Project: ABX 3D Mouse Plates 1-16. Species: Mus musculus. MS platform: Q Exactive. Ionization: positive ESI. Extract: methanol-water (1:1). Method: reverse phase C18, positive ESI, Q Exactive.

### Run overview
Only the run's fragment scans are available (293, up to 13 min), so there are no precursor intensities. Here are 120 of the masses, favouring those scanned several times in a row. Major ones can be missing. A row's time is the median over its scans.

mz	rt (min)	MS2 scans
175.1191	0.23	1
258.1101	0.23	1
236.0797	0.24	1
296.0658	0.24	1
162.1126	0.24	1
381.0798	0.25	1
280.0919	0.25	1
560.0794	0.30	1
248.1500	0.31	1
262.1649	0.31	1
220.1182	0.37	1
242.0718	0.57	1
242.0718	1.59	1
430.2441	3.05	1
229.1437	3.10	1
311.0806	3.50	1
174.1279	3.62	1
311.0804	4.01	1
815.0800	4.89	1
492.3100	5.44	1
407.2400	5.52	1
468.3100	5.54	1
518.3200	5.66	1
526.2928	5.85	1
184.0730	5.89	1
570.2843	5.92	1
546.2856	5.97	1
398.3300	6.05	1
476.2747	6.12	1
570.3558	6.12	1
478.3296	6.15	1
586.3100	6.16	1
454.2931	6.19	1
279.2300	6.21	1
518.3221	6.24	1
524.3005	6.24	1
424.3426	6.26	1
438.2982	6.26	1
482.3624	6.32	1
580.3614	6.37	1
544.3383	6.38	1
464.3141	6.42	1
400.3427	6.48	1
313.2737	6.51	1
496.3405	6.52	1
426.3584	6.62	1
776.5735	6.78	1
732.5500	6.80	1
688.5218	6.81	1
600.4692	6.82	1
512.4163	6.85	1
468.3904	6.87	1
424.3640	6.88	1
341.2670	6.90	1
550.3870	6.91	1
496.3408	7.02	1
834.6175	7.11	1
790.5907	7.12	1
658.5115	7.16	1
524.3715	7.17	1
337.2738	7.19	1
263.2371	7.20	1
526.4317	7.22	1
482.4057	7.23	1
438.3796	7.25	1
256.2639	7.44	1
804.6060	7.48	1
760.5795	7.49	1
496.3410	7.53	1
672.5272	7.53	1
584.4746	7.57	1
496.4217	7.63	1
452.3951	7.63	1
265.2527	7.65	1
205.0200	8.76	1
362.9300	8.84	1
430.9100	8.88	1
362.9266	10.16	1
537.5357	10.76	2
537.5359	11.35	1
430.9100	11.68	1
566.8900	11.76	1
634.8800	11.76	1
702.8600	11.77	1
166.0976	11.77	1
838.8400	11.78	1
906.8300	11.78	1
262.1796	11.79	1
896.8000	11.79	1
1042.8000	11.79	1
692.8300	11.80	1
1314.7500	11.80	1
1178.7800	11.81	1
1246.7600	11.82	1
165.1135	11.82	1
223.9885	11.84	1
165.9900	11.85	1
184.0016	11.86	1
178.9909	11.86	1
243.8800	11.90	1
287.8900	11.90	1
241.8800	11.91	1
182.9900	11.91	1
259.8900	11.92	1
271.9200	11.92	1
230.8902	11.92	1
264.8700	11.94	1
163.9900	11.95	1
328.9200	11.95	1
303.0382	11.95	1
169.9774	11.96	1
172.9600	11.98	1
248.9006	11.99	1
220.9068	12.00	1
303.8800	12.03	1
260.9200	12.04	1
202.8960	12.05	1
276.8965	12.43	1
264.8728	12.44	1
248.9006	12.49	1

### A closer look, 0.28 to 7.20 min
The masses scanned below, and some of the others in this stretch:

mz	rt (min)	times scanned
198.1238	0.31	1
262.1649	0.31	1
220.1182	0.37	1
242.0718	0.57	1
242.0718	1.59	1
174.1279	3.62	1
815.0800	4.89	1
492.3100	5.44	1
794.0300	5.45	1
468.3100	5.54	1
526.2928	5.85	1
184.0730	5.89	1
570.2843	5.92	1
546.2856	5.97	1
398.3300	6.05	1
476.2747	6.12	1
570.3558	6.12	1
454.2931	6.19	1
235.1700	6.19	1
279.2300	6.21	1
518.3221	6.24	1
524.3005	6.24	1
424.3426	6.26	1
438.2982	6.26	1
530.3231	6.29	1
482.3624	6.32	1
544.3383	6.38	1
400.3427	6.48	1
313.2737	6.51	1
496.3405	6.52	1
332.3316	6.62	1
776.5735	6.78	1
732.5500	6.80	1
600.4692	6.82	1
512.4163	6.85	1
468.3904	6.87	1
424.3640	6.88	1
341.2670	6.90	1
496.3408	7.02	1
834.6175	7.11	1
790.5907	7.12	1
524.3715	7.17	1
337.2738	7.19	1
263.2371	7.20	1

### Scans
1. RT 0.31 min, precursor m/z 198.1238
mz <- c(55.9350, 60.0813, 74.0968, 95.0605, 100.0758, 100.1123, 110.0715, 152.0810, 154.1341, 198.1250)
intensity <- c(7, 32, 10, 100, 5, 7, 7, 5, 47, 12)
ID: Mass differences fit CO2 to 154.1341. Assigned ions: 154.1341 C8H16N3+, 95.0605 C5H7N2+. [M+H]+ of C9H15N3O2; best candidate, uncertain: Hercynine, C[N+](C)(C)C(Cc1cnc[nH]1)C(=O)[O-]. Estimated probability 0.69. Class: Carboxylic acids and derivatives.
Ranked candidates for C9H15N3O2 [M+H]+:
Hercynine, C[N+](C)(C)C(Cc1cnc[nH]1)C(=O)[O-] 0.69
other 0.31

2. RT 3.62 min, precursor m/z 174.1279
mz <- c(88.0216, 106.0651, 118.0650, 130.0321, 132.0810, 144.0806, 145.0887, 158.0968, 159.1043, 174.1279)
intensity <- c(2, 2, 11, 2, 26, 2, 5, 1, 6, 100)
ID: Mass differences fit C3H6 to 132.0810, C4H8 to 118.0650. Fragments: 144.0806 C10H10N+, 132.0810 C9H10N+, 118.0650 C8H8N+. [M+H]+ of C12H15N; probably 2,2,4-Trimethyl-1,2-dihydroquinoline, CC1=CC(C)(C)Nc2ccccc21 or a near isomer. Estimated probability 0.72. Class: Quinolines and derivatives.
Ranked candidates for C12H15N [M+H]+:
2,2,4-Trimethyl-1,2-dihydroquinoline, CC1=CC(C)(C)Nc2ccccc21 0.43
other 0.57

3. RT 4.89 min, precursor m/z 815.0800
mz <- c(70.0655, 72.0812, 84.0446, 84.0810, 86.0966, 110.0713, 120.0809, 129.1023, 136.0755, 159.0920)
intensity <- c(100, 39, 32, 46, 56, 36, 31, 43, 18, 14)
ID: By mass alone: 129.1023 C6H13N2O+, 86.0966 C5H12N+, 84.0810 C5H10N+, 72.0812 C4H10N+, 70.0655 C4H8N+. No formula scored well. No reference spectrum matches.

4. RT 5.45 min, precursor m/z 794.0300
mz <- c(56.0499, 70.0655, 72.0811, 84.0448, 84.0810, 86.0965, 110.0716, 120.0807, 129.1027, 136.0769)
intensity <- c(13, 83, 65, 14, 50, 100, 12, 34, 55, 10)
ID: By mass alone: 129.1027 C6H13N2O+, 86.0965 C5H12N+, 84.0810 C5H10N+, 72.0811 C4H10N+, 70.0655 C4H8N+. No formula scored well. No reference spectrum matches.

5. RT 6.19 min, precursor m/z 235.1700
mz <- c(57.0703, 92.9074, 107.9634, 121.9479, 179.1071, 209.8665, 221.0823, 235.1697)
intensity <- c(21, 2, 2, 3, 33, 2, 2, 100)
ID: Assigned ions: 179.1071 C11H15O2+, 57.0703 C4H9+. Ion C15H23O2+, likely [M+H]+ of C15H22O2; structure open. Estimated probability 0.95.
Ranked candidates for C15H22O2 [M+H]+:
3,5-Ditert-butyl-4-hydroxybenzaldehyde, CC(C)(C)c1cc(C=O)cc(C(C)(C)C)c1O 0.33
3,5-Di-tert-butylsalicylaldehyde, CC(C)(C)c1cc(C=O)c(O)c(C(C)(C)C)c1 0.06
other 0.61

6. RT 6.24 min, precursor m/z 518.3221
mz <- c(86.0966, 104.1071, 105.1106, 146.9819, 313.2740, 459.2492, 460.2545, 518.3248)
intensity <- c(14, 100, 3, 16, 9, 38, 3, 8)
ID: Lipid LPC 16:0 (C24H50NO7P, [M+Na]+), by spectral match.

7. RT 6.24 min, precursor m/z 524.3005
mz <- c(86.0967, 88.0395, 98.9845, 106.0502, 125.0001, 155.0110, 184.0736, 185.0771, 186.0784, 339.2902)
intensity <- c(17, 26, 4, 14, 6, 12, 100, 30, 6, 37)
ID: Fragment formulas: 339.2902 C21H39O3+, 184.0736 C5H15NO4P+, 88.0395 C3H6NO2+, 86.0967 C5H12N+. [M+H]+ of LPS 18:1, C24H46NO9P. Estimated probability 0.91.

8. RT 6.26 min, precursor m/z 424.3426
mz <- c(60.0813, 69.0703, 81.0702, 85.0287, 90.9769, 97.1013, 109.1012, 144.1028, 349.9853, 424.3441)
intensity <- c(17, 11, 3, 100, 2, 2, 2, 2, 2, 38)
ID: Peaks explained: 85.0287 C4H5O2+, 60.0813 C3H10N+. Composition C25H46NO4+; not identified further. Estimated probability 1.00. Class: Fatty Acyls.

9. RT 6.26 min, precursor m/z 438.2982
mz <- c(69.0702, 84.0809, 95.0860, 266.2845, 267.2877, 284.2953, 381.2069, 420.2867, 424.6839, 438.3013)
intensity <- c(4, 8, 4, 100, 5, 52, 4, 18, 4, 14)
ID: Losses: H2O (water) to 420.2867. C21H44NO6P, seen as [M+H]+: LPE O-16:1.

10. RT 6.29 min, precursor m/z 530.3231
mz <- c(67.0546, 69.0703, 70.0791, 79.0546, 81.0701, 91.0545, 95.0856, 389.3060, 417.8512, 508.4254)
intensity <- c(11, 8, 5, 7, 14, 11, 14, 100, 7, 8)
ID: LPE 22:4, C27H48NO7P, [M+H]+; lysophosphatidylethanolamine by its class-specific fragments.

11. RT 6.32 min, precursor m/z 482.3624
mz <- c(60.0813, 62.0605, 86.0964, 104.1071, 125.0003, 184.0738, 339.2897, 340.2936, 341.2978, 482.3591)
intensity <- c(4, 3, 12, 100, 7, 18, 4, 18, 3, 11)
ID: Fragment formulas: 184.0738 C5H15NO4P+, 125.0003 C2H6O4P+, 104.1071 C5H14NO+, 86.0964 C5H12N+, 60.0813 C3H10N+. [M+H]+ of LPC O-16:0, C24H52NO6P; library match, given at the level the spectrum supports. (ether lysophosphatidylcholine)

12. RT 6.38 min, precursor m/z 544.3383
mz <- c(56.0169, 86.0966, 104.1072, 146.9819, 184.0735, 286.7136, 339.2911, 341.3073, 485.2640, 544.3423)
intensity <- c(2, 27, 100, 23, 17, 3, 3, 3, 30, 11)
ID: Losses: C3H9N (trimethylamine) to 485.2640. Characteristic ions: 104.1072 choline. LPC 18:1, C26H52NO7P, [M+Na]+ (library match). Compound class: lysophosphatidylcholine.

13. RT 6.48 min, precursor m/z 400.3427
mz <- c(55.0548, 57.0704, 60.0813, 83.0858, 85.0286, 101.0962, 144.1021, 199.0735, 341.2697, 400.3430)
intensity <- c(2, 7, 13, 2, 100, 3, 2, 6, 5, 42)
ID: Composition C23H46NO4+; not identified further. Estimated probability 1.00. Class: Fatty Acyls.

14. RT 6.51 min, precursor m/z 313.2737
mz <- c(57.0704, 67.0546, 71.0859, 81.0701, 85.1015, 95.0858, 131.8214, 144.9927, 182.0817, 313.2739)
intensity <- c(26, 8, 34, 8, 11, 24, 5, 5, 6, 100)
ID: Fragment formulas: 71.0859 C5H11+, 57.0704 C4H9+. Composition C19H37O3+; not identified further. Estimated probability 1.00. Class: Glycerolipids.

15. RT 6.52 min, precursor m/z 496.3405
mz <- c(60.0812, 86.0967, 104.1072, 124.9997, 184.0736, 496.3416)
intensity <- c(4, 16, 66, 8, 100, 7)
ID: Fragments: 184.0736 C5H15NO4P+, 124.9997 C2H6O4P+, 104.1072 C5H14NO+, 86.0967 C5H12N+. [M+H]+ of LPC 16:0, C24H50NO7P (rule-based lipid annotation).

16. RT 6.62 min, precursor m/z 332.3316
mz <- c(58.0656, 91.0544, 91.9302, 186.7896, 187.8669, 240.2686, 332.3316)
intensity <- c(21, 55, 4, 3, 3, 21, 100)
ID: Fragment formulas: 240.2686 C16H34N+, 91.0544 C7H7+. Composition C23H42N+; not identified further. Estimated probability 1.00. Class: Benzene and substituted derivatives.

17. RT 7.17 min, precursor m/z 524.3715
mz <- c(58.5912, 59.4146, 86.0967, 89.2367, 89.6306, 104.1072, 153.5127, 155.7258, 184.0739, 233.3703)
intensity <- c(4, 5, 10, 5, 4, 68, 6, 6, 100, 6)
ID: Fragment formulas: 184.0739 C5H15NO4P+, 104.1072 C5H14NO+, 86.0967 C5H12N+. Composition C26H55NO7P+; not identified further. Estimated probability 1.00. Class: Glycerophospholipids.

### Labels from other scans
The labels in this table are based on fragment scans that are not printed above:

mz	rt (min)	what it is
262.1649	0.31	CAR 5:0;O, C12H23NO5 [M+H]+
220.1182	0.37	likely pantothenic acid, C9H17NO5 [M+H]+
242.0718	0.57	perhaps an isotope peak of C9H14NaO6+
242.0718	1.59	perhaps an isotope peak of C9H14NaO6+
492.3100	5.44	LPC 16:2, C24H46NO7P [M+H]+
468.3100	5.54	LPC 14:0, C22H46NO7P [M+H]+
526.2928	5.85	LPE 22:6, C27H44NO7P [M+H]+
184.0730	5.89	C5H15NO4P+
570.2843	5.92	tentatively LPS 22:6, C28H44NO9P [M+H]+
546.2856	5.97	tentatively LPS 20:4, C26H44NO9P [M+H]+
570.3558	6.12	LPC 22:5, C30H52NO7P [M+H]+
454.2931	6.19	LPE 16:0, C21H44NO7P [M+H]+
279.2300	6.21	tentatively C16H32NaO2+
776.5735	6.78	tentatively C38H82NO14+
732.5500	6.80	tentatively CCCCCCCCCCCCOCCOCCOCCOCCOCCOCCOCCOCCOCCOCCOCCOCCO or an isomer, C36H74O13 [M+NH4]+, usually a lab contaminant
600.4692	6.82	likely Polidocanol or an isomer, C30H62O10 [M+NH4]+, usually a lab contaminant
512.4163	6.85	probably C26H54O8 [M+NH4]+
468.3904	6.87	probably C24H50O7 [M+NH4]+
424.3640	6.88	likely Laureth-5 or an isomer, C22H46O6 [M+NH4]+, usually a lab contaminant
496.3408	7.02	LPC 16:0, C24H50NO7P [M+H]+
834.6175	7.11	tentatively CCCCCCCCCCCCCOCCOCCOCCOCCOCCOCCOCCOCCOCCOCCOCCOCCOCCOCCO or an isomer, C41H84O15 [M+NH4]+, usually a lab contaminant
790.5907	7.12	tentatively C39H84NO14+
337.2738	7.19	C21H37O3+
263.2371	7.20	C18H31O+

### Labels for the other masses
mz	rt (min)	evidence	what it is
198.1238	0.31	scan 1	tentatively Hercynine, C9H15N3O2 [M+H]+
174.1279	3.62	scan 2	likely 2,2,4-Trimethyl-1,2-dihydroquinoline or an isomer, C12H15N [M+H]+, usually a lab contaminant
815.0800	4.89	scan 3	unassigned
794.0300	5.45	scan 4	unassigned
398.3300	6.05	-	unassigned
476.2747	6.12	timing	probably [M+Na]+ of the molecule that gives 454.2931 (LPE 16:0)
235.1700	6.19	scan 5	probably C15H22O2 [M+H]+
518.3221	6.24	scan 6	putatively LPC 16:0, C24H50NO7P [M+Na]+
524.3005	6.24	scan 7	LPS 18:1, C24H46NO9P [M+H]+
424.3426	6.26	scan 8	C25H46NO4+
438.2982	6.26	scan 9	putatively LPE O-16:1, C21H44NO6P [M+H]+
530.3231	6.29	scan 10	LPE 22:4, C27H48NO7P [M+H]+
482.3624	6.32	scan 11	putatively LPC O-16:0, C24H52NO6P [M+H]+
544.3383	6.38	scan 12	putatively LPC 18:1, C26H52NO7P [M+Na]+
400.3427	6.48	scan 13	C23H46NO4+
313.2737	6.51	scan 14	C19H37O3+
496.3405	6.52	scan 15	LPC 16:0, C24H50NO7P [M+H]+
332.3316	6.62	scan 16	C23H42N+
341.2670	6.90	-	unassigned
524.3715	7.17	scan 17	C26H55NO7P+

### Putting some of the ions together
- At 6.19 min, 2 masses probably come from one molecule, LPE 16:0 (C21H44NO7P): 454.2931 [M+H]+ and 476.2747 [M+Na]+.